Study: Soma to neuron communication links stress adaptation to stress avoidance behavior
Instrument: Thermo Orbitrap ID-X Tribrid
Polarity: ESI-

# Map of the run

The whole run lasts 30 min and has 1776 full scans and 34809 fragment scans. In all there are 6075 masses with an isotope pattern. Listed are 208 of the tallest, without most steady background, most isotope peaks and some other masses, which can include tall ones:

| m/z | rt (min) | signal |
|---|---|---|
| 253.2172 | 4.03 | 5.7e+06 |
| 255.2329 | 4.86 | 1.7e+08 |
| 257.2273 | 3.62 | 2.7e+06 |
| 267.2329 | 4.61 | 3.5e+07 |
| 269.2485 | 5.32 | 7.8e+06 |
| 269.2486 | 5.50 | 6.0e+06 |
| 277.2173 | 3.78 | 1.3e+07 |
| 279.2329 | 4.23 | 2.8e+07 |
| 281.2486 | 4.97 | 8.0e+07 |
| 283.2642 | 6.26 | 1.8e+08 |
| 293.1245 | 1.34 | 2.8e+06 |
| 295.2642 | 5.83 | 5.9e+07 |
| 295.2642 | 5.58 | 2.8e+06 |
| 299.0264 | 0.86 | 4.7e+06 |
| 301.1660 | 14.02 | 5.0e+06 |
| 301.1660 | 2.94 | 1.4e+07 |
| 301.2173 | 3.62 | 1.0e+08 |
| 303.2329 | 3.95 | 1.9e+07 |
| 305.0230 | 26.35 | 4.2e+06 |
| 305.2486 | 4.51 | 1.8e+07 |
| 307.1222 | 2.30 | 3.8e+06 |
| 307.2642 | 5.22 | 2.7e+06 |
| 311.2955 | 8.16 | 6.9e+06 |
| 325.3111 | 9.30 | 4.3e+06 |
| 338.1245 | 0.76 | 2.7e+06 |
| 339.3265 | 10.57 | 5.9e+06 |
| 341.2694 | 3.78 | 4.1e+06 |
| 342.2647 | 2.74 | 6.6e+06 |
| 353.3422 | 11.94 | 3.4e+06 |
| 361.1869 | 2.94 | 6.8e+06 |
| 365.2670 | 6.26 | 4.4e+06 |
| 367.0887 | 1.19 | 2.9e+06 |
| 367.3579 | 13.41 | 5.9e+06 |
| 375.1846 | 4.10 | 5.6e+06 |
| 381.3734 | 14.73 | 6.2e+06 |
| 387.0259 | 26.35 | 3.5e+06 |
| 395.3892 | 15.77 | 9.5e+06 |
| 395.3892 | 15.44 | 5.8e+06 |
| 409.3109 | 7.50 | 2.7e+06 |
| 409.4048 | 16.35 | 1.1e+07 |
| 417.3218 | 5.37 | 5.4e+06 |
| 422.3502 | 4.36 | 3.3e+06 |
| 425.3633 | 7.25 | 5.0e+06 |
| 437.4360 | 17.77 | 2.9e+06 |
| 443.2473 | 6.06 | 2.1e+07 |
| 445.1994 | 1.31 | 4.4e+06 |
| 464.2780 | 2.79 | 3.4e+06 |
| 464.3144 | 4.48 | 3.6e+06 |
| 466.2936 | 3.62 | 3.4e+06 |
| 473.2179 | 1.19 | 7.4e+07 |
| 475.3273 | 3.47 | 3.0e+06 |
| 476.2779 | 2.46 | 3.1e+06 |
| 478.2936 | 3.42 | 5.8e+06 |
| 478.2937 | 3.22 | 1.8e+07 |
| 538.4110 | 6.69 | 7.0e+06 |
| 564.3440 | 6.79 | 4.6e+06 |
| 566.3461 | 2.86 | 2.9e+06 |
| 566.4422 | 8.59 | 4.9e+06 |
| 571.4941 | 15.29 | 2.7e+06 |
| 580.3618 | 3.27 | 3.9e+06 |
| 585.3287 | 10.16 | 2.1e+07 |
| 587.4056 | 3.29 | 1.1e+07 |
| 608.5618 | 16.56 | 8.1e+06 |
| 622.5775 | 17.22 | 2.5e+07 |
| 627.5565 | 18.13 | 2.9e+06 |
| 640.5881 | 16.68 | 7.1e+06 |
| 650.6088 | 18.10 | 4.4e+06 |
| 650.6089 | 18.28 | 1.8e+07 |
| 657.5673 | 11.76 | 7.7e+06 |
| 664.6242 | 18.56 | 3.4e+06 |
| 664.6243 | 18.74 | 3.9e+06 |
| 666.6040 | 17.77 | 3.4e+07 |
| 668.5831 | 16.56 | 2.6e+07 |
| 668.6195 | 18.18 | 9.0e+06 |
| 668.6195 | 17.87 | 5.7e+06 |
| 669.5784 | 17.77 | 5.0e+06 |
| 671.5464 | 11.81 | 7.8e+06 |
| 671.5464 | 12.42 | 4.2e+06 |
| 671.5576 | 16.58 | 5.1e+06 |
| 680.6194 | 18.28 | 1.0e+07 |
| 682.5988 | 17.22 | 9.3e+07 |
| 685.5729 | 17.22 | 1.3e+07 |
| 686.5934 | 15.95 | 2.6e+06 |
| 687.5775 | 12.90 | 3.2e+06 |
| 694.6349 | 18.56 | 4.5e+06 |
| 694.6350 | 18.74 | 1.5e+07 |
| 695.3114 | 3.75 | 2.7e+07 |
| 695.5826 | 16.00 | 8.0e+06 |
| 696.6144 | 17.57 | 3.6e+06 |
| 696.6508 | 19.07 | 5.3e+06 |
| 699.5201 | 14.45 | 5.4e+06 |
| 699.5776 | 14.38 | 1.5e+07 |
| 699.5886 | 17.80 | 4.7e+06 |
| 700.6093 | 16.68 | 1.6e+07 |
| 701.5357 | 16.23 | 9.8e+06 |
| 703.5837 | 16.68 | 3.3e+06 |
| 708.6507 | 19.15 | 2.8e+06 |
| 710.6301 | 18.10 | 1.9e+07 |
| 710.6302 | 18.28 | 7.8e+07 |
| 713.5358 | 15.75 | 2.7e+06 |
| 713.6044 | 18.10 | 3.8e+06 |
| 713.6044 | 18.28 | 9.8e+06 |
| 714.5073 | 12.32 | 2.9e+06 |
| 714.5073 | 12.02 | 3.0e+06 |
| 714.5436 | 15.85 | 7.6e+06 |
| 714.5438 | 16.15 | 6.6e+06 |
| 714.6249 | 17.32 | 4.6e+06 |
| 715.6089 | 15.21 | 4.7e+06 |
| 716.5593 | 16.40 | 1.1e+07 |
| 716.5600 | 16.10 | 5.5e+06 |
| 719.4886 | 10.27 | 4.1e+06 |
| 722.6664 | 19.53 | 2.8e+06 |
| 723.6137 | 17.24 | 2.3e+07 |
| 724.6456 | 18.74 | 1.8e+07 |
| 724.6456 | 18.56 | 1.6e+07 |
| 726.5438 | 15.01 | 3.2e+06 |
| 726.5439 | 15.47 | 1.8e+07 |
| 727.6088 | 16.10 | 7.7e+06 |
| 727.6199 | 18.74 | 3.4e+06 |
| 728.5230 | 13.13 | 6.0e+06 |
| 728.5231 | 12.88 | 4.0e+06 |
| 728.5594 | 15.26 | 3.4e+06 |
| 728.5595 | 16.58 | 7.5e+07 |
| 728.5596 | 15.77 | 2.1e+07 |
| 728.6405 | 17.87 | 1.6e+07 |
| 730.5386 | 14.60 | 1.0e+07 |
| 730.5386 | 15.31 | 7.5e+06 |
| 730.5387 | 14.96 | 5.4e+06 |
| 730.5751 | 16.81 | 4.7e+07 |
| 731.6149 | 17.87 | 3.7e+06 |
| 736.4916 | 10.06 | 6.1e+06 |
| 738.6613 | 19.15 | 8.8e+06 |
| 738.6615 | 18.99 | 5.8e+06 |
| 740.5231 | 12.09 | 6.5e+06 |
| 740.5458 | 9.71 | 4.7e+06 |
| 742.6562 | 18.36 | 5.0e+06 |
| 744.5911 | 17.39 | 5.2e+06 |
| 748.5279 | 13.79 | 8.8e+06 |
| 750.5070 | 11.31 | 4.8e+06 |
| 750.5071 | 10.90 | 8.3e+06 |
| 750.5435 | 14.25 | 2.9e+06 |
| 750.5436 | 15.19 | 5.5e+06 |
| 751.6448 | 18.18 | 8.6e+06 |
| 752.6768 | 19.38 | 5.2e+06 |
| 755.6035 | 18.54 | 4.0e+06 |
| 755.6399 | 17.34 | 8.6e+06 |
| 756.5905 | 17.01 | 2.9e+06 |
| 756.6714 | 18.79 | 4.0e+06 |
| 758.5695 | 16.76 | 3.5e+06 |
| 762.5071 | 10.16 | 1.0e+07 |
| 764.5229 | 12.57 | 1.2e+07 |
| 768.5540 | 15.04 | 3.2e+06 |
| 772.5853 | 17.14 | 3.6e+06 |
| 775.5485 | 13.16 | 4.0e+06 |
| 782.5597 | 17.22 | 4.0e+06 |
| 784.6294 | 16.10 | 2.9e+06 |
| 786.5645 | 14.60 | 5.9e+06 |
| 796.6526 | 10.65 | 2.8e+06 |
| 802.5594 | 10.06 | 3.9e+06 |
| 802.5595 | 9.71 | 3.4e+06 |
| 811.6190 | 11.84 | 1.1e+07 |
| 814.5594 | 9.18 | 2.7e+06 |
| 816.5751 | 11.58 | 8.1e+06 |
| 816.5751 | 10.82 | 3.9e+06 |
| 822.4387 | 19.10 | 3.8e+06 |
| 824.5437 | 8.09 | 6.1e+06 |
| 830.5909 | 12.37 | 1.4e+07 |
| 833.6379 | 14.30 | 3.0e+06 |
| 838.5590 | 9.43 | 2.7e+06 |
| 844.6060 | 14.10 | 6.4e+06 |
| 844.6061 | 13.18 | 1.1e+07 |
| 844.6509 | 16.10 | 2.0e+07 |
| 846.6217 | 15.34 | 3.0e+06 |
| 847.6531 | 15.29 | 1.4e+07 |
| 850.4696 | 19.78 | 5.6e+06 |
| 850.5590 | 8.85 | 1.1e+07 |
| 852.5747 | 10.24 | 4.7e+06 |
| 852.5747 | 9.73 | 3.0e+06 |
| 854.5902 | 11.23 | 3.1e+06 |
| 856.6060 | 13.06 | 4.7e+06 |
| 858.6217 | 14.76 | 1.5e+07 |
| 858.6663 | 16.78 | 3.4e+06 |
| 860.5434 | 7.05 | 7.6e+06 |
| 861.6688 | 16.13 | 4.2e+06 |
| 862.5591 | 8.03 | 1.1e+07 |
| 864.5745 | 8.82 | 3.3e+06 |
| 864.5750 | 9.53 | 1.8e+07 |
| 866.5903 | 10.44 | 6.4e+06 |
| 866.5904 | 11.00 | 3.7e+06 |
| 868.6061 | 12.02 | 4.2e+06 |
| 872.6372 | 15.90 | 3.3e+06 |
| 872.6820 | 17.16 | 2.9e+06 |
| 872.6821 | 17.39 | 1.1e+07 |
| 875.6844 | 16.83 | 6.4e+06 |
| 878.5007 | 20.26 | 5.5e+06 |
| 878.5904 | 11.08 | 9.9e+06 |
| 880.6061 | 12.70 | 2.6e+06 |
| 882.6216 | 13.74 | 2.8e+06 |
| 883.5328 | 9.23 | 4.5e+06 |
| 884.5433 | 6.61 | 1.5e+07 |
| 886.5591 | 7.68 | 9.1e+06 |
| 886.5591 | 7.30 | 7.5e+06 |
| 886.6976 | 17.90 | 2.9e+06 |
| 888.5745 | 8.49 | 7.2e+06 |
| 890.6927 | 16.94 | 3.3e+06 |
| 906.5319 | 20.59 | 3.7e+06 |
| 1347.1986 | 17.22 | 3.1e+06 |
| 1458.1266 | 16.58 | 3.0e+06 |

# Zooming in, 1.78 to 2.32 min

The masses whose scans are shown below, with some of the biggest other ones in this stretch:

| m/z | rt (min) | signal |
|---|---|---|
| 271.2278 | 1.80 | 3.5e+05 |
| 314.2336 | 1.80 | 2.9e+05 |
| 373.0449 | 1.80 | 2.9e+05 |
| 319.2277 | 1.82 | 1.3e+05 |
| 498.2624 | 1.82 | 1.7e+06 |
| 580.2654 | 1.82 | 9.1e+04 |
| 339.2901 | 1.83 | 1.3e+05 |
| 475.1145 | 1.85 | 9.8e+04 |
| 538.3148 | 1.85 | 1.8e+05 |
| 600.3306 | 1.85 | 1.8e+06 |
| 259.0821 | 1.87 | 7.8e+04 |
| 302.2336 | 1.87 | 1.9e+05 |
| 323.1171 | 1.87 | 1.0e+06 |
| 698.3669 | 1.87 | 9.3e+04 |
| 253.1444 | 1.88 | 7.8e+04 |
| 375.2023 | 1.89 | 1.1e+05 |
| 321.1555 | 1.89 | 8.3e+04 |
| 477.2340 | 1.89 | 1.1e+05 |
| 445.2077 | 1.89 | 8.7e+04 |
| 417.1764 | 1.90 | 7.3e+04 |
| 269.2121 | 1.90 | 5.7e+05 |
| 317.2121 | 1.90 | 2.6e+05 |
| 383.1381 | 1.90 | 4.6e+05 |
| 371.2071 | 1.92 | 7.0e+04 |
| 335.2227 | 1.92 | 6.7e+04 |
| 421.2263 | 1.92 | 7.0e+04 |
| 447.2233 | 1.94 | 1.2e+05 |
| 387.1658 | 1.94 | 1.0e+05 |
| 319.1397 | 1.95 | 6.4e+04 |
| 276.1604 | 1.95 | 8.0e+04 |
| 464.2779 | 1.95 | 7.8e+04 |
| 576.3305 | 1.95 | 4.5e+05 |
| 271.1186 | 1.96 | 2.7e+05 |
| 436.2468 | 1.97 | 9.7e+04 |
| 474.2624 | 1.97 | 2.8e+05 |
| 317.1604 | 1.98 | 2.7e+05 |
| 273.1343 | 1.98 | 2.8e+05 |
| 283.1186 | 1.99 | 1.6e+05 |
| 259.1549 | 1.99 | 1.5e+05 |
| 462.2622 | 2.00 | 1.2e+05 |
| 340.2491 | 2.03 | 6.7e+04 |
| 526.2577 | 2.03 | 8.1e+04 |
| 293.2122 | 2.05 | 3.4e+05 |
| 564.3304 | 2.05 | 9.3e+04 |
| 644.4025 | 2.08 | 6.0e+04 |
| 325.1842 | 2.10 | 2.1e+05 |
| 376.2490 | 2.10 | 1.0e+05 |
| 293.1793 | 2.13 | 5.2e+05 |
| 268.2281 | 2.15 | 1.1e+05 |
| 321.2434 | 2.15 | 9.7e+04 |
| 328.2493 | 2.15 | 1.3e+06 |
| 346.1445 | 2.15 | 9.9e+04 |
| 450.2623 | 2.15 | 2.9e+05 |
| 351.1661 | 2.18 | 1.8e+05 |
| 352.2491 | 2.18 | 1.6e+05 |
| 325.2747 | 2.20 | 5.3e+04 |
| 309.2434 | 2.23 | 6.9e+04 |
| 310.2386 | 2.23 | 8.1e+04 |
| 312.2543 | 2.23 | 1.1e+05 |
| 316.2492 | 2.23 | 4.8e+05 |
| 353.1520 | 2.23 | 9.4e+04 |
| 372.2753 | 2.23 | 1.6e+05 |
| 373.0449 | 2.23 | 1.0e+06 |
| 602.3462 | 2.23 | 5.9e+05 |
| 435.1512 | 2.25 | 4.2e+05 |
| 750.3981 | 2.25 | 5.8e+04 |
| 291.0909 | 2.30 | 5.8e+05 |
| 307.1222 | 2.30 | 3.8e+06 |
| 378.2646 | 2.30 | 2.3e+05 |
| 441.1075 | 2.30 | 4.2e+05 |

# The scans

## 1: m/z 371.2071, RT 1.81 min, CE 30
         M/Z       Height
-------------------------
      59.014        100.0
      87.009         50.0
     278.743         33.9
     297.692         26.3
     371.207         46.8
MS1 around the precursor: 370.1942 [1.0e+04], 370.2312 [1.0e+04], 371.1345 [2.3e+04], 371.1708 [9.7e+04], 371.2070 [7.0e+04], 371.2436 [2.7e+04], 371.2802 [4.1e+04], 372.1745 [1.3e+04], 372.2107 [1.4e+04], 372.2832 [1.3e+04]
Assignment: The ion is C19H31O7-. Confidence 0.95.
Assigned peaks: 371.207: precursor; 87.009: C3H3O3-; 59.014: C2H3O2-

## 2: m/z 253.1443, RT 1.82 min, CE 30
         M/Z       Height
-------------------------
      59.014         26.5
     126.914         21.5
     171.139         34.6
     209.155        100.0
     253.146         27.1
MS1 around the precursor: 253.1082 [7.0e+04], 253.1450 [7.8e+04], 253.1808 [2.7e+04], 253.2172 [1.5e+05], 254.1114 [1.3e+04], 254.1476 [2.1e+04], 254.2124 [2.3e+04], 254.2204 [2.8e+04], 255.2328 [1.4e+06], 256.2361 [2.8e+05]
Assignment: The ion is C14H21O4-. Confidence 0.94.
Assigned peaks: 253.146: precursor; 209.155: C13H21O2- (CO2 lost); 171.139: C10H19O2- (C4H2O2 lost); 59.014: C2H3O2-

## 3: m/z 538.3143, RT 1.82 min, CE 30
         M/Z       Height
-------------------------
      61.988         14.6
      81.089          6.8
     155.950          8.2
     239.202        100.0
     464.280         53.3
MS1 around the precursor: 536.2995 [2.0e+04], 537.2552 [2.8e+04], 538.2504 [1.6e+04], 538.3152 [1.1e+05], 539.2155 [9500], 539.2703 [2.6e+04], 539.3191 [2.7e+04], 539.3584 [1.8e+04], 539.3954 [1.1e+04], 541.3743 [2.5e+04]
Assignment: The ion is C25H49NO9P-. Confidence 0.94. Likely class: Glycerophospholipids.
Assigned peaks: 239.202: C15H27O2-

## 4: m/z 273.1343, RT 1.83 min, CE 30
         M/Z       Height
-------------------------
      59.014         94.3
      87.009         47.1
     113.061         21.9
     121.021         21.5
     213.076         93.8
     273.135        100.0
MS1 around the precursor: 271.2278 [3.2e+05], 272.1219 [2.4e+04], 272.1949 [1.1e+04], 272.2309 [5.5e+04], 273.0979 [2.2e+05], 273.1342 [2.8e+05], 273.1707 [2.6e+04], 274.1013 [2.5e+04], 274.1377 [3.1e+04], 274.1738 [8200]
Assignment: The ion is C13H21O6-. Confidence 0.99.
Assigned peaks: 273.135: precursor; 113.061: C6H9O2-; 87.009: C3H3O3-; 59.014: C2H3O2-

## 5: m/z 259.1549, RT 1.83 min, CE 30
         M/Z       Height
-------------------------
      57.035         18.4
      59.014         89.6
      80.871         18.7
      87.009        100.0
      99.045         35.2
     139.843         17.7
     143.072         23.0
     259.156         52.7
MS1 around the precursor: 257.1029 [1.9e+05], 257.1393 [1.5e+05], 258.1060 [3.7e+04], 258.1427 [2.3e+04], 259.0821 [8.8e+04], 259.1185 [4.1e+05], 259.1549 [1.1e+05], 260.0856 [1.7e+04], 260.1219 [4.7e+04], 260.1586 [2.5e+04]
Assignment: The ion is C13H23O5-. Confidence 1.00.
Assigned peaks: 259.156: precursor; 143.072: C7H11O3-; 99.045: C5H7O2-; 87.009: C3H3O3-; 59.014: C2H3O2-; 57.035: C3H5O-

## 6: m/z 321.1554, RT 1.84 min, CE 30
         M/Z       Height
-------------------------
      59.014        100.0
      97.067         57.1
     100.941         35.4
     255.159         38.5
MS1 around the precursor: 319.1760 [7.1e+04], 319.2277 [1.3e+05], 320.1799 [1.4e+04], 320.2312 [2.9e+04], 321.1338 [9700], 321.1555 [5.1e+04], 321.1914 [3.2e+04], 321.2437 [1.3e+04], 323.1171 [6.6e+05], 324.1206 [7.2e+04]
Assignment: The ion is C14H25O8-. Confidence 0.90.
Assigned peaks: 97.067: C6H9O-; 59.014: C2H3O2-

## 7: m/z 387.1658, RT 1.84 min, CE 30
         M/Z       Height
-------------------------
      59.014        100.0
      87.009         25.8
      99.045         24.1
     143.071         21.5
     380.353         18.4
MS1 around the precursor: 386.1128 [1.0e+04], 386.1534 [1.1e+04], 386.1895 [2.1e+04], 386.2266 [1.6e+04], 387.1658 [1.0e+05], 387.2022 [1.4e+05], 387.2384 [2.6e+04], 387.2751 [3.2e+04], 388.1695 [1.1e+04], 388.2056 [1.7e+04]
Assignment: The ion is C18H27O9-. Confidence 0.99.
Assigned peaks: 143.071: C7H11O3-; 99.045: C5H7O2-; 87.009: C3H3O3-; 59.014: C2H3O2-

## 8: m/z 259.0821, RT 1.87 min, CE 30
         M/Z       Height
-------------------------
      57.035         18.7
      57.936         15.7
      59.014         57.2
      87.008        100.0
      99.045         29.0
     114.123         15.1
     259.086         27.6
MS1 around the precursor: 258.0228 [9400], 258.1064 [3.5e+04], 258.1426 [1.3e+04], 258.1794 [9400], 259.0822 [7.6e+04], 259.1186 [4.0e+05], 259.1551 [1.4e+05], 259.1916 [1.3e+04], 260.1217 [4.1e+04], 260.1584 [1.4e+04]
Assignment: The ion is C11H15O7-. Confidence 0.99.
Assigned peaks: 99.045: C5H7O2-; 87.008: C3H3O3-; 59.014: C2H3O2-; 57.035: C3H5O-

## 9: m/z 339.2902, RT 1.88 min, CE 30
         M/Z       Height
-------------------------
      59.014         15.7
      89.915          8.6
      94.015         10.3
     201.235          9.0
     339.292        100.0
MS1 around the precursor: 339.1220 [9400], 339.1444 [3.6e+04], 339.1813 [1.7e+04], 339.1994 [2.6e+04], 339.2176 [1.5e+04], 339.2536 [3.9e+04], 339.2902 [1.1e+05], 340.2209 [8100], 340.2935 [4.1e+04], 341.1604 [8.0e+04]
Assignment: Ion formula probably C21H39O3-. The spectrum may be mixed.

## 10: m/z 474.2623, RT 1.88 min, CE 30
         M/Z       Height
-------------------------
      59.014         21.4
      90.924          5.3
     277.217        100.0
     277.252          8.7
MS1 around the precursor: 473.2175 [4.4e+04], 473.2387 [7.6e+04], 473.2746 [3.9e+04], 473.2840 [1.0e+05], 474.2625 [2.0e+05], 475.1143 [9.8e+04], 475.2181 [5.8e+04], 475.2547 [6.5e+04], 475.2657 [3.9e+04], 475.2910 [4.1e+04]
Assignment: A weak lead: LPE 18:3, C23H42NO7P, [M-H]-. Confidence 0.65.
Assigned peaks: 277.217: C18H29O2-; 59.014: C2H3O2-

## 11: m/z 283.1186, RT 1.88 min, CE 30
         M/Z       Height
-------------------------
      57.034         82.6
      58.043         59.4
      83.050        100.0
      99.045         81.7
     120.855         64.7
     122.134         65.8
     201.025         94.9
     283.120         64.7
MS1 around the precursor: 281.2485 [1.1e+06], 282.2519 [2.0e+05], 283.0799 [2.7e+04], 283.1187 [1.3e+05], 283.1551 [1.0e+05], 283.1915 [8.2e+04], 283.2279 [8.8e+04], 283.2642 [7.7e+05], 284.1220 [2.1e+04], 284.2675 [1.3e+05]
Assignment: Ion formula probably C14H19O6-. A better scan would help confirm this. Confidence 0.89. The spectrum may be mixed.
Assigned peaks: 283.120: precursor; 99.045: C5H7O2-; 83.050: C5H7O-; 57.034: C3H5O-

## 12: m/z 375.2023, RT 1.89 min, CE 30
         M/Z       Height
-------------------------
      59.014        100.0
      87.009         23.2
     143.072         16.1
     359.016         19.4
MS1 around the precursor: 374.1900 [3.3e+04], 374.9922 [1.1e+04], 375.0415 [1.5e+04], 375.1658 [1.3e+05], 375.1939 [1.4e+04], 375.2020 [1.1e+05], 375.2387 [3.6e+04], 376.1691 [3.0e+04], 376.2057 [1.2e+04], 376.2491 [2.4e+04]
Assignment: The ion is C18H31O8-. Confidence 0.98.
Assigned peaks: 143.072: C7H11O3-; 87.009: C3H3O3-; 59.014: C2H3O2-

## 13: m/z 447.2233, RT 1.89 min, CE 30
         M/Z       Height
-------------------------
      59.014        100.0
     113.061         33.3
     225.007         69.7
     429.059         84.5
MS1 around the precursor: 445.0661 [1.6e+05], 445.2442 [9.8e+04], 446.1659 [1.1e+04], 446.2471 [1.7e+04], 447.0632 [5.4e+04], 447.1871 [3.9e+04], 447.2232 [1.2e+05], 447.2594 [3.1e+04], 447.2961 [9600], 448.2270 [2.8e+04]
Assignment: Ion formula probably C21H35O10-. Much of the strong signal is not assigned to this ion. The spectrum may be mixed.

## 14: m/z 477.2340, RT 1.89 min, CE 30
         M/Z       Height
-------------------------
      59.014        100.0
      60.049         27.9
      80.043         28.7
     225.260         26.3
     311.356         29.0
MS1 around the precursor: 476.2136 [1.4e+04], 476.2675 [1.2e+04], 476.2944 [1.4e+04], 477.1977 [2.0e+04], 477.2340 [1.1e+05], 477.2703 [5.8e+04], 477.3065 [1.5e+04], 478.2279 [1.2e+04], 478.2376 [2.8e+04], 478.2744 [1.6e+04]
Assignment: Ion formula probably C22H37O11-. A better scan would help confirm this.

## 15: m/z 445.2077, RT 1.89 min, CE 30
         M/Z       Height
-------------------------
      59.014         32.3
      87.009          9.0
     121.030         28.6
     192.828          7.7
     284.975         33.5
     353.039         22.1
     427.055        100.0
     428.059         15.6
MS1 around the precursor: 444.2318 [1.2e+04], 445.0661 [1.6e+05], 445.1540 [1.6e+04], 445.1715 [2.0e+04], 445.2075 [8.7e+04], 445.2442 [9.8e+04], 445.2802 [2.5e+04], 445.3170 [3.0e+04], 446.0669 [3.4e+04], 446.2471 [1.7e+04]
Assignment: Reads as metal adduct ion. Confidence 0.51. The spectrum may be mixed.

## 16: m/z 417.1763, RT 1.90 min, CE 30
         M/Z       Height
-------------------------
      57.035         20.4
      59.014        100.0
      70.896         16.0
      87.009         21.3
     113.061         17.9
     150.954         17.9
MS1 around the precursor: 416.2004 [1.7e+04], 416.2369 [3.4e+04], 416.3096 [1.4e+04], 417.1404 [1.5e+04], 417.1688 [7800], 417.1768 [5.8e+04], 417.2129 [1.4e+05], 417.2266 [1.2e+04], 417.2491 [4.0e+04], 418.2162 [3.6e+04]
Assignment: The ion is C19H29O10-. Confidence 0.98.
Assigned peaks: 113.061: C6H9O2-; 87.009: C3H3O3-; 59.014: C2H3O2-; 57.035: C3H5O-

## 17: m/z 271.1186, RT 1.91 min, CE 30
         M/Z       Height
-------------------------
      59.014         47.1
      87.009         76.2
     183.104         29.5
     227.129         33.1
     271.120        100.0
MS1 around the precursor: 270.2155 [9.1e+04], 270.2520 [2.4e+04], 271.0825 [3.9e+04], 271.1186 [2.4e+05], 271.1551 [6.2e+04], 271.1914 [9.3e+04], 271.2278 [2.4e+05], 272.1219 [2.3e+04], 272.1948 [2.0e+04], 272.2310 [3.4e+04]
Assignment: The ion is C13H19O6-. Confidence 0.99.
Assigned peaks: 271.120: precursor; 227.129: C12H19O4- (CO2 lost); 87.009: C3H3O3-; 59.014: C2H3O2-

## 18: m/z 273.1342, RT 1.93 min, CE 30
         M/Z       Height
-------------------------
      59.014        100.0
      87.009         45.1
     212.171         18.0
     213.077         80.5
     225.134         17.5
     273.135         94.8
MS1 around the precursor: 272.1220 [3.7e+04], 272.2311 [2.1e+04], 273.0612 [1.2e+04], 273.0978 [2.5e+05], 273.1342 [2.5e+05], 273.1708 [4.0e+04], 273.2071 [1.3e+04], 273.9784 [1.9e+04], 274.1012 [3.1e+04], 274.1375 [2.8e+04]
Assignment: The ion is C13H21O6-. Confidence 0.93.
Assigned peaks: 273.135: precursor; 213.077: C10H13O5- (C3H8O lost); 87.009: C3H3O3-; 59.014: C2H3O2-

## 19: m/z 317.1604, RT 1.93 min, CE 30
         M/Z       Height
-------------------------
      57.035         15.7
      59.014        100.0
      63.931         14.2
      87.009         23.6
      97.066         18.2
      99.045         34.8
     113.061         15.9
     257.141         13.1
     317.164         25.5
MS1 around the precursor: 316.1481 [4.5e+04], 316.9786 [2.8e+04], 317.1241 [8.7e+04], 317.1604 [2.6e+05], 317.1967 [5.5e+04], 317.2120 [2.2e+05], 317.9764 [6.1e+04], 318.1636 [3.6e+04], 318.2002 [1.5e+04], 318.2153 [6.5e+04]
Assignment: The ion is C15H25O7-. Confidence 0.92.
Assigned peaks: 317.164: precursor; 113.061: C6H9O2-; 99.045: C5H7O2-; 97.066: C6H9O-; 87.009: C3H3O3-; 59.014: C2H3O2-; 57.035: C3H5O-

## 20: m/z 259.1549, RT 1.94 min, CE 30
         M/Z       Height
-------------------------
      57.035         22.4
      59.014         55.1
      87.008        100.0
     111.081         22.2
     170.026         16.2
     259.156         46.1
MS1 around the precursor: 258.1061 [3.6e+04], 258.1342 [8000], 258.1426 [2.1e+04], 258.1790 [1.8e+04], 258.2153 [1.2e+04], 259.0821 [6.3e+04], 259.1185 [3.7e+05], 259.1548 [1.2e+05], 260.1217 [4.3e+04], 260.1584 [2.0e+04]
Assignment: The ion is C13H23O5-. Confidence 0.98.
Assigned peaks: 259.156: precursor; 111.081: C7H11O-; 87.008: C3H3O3-; 59.014: C2H3O2-; 57.035: C3H5O-

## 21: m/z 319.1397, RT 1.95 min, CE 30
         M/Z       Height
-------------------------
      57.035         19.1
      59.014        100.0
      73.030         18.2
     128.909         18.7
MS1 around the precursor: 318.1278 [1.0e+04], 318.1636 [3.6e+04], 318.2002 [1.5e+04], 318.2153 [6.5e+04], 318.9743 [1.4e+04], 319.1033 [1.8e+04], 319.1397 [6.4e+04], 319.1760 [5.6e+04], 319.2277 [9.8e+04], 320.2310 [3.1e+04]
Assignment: The ion is C14H23O8-. Confidence 0.90.
Assigned peaks: 73.030: C3H5O2-; 59.014: C2H3O2-; 57.035: C3H5O-

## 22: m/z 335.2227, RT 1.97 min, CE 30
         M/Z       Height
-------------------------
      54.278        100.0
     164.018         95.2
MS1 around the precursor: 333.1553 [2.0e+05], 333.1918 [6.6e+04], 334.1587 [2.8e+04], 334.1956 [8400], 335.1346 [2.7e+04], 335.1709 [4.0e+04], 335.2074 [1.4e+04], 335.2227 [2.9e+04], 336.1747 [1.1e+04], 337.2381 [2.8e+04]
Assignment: Ion formula probably C20H31O4-. Another ion of the same compound would help confirm this. Much of the strong signal is not assigned to this ion. The spectrum may be mixed.

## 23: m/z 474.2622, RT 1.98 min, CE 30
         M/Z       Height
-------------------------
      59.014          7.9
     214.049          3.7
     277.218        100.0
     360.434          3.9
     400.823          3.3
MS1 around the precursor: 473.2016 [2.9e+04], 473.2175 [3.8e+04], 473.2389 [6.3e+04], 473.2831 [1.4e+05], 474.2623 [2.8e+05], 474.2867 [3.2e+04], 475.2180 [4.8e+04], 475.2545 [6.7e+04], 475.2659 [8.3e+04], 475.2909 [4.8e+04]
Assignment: [M-H]- of LPE 18:3, C23H42NO7P (rule-based lipid annotation).
Assigned peaks: 277.218: C18H29O2-; 59.014: C2H3O2-

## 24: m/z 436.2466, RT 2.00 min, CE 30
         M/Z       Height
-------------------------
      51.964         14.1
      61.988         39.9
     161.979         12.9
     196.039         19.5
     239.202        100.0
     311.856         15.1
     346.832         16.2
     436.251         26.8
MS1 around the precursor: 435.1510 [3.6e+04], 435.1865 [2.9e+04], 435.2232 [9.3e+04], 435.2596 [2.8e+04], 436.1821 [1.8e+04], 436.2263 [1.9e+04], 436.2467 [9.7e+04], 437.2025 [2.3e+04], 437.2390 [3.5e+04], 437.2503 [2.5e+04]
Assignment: Lipid: LPE 15:1 (C20H40NO7P, [M-H]-).
Assigned peaks: 436.251: precursor; 239.202: C15H27O2-; 196.039: C5H11NO5P-

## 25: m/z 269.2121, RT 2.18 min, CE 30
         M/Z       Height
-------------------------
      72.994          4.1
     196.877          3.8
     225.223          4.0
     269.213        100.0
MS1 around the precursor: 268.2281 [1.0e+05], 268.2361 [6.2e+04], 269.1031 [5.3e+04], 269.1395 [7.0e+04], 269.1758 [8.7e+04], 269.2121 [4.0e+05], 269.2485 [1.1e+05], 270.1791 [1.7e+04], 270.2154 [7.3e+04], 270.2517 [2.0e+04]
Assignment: The ion is C16H29O3-. Confidence 0.92.
Possible structures for C16H30O3 [M-H]- (probability): 3-oxopalmitic acid, CCCCCCCCCCCCCC(=O)CC(=O)O, p=7%; 4-keto palmitic acid, CCCCCCCCCCCCC(=O)CCC(=O)O, p=4%; none of these, p=89%
Assigned peaks: 269.213: precursor; 225.223: C15H29O- (CO2 lost); 72.994: C2HO3-

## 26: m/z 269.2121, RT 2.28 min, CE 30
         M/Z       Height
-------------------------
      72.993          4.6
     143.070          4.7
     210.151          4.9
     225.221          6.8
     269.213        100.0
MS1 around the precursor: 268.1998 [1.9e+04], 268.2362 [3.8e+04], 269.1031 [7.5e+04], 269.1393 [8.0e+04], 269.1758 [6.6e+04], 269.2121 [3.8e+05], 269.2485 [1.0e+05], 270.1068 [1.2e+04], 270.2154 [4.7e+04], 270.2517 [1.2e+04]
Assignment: The ion is C16H29O3-. A better scan would help confirm this.

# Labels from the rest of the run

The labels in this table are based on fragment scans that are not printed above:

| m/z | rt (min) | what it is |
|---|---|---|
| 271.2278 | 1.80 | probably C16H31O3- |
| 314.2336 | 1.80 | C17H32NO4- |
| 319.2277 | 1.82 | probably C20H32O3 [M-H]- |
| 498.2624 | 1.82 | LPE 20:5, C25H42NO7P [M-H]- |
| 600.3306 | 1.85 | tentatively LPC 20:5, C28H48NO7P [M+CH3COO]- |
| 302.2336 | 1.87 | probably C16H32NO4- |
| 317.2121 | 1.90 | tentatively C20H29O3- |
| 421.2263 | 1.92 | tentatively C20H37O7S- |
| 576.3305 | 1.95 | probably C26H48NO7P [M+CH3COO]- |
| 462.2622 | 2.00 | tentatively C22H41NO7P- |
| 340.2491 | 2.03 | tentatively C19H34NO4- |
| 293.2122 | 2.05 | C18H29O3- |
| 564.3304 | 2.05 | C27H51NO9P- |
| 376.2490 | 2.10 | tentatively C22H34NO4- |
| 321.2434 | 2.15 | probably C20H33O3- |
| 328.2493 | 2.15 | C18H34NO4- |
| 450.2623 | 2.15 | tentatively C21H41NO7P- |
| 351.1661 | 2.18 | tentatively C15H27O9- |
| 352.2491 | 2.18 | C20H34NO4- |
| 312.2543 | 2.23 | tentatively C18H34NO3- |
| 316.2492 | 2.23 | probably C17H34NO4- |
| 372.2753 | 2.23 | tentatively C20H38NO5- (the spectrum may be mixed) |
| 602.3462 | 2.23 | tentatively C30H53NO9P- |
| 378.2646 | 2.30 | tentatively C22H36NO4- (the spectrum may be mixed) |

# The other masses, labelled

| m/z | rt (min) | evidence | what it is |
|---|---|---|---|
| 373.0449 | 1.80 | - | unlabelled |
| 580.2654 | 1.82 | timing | probably [M-H+CH3COONa]- of the molecule that gives 498.2624 (LPE 20:5) |
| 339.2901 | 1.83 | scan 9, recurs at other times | tentatively C21H39O3- (the spectrum may be mixed) (perhaps background, or a peak's tail) |
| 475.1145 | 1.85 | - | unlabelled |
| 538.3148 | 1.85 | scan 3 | C25H49NO9P- |
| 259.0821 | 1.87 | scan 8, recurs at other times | C11H15O7- (perhaps background, or a peak's tail) |
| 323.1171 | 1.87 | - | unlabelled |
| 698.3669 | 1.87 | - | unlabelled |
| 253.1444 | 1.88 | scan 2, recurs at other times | C14H21O4- (perhaps background, or a peak's tail) |
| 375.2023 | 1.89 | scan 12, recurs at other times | C18H31O8- (perhaps background, or a peak's tail) |
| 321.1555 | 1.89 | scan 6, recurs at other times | C14H25O8- (perhaps background, or a peak's tail) |
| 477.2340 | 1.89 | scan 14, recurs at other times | tentatively C22H37O11- (perhaps background, or a peak's tail) |
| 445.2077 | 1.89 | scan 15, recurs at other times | probably a metal adduct ion (perhaps background, or a peak's tail) |
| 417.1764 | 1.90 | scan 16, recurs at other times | C19H29O10- (perhaps background, or a peak's tail) |
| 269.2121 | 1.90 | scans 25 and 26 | C16H29O3- |
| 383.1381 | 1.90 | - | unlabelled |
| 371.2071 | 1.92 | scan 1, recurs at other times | C19H31O7- (perhaps background, or a peak's tail) |
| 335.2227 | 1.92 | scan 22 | tentatively C20H31O4- (the spectrum may be mixed) |
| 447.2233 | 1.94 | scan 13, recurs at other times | tentatively C21H35O10- (the spectrum may be mixed) (perhaps background, or a peak's tail) |
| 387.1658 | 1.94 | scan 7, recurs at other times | C18H27O9- (perhaps background, or a peak's tail) |
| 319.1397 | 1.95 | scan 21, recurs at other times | C14H23O8- (perhaps background, or a peak's tail) |
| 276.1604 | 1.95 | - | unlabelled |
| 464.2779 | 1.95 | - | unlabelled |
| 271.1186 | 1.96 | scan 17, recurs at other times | C13H19O6- (perhaps background, or a peak's tail) |
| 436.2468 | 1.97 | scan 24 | LPE 15:1, C20H40NO7P [M-H]- |
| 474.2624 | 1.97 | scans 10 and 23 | LPE 18:3, C23H42NO7P [M-H]- |
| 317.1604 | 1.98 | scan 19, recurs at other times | C15H25O7- (perhaps background, or a peak's tail) |
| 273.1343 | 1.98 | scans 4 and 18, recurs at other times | C13H21O6- (perhaps background, or a peak's tail) |
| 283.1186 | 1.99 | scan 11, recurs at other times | tentatively C14H19O6- (the spectrum may be mixed) (perhaps background, or a peak's tail) |
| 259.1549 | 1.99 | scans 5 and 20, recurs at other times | C13H23O5- (perhaps background, or a peak's tail) |
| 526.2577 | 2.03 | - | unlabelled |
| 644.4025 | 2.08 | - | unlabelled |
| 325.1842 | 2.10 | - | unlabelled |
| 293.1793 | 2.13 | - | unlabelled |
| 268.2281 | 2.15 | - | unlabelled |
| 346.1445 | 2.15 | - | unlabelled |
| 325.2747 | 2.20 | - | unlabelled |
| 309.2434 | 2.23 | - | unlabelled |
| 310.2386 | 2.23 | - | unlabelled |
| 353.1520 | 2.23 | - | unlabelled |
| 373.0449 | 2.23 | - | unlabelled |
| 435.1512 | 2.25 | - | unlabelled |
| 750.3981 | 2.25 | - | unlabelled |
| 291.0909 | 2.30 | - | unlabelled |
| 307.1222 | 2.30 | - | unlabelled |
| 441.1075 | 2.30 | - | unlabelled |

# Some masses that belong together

- At 1.82 min, 2 masses probably come from one molecule, LPE 20:5 (C25H42NO7P): 498.2624 [M-H]- and 580.2654 [M-H+CH3COONa]-.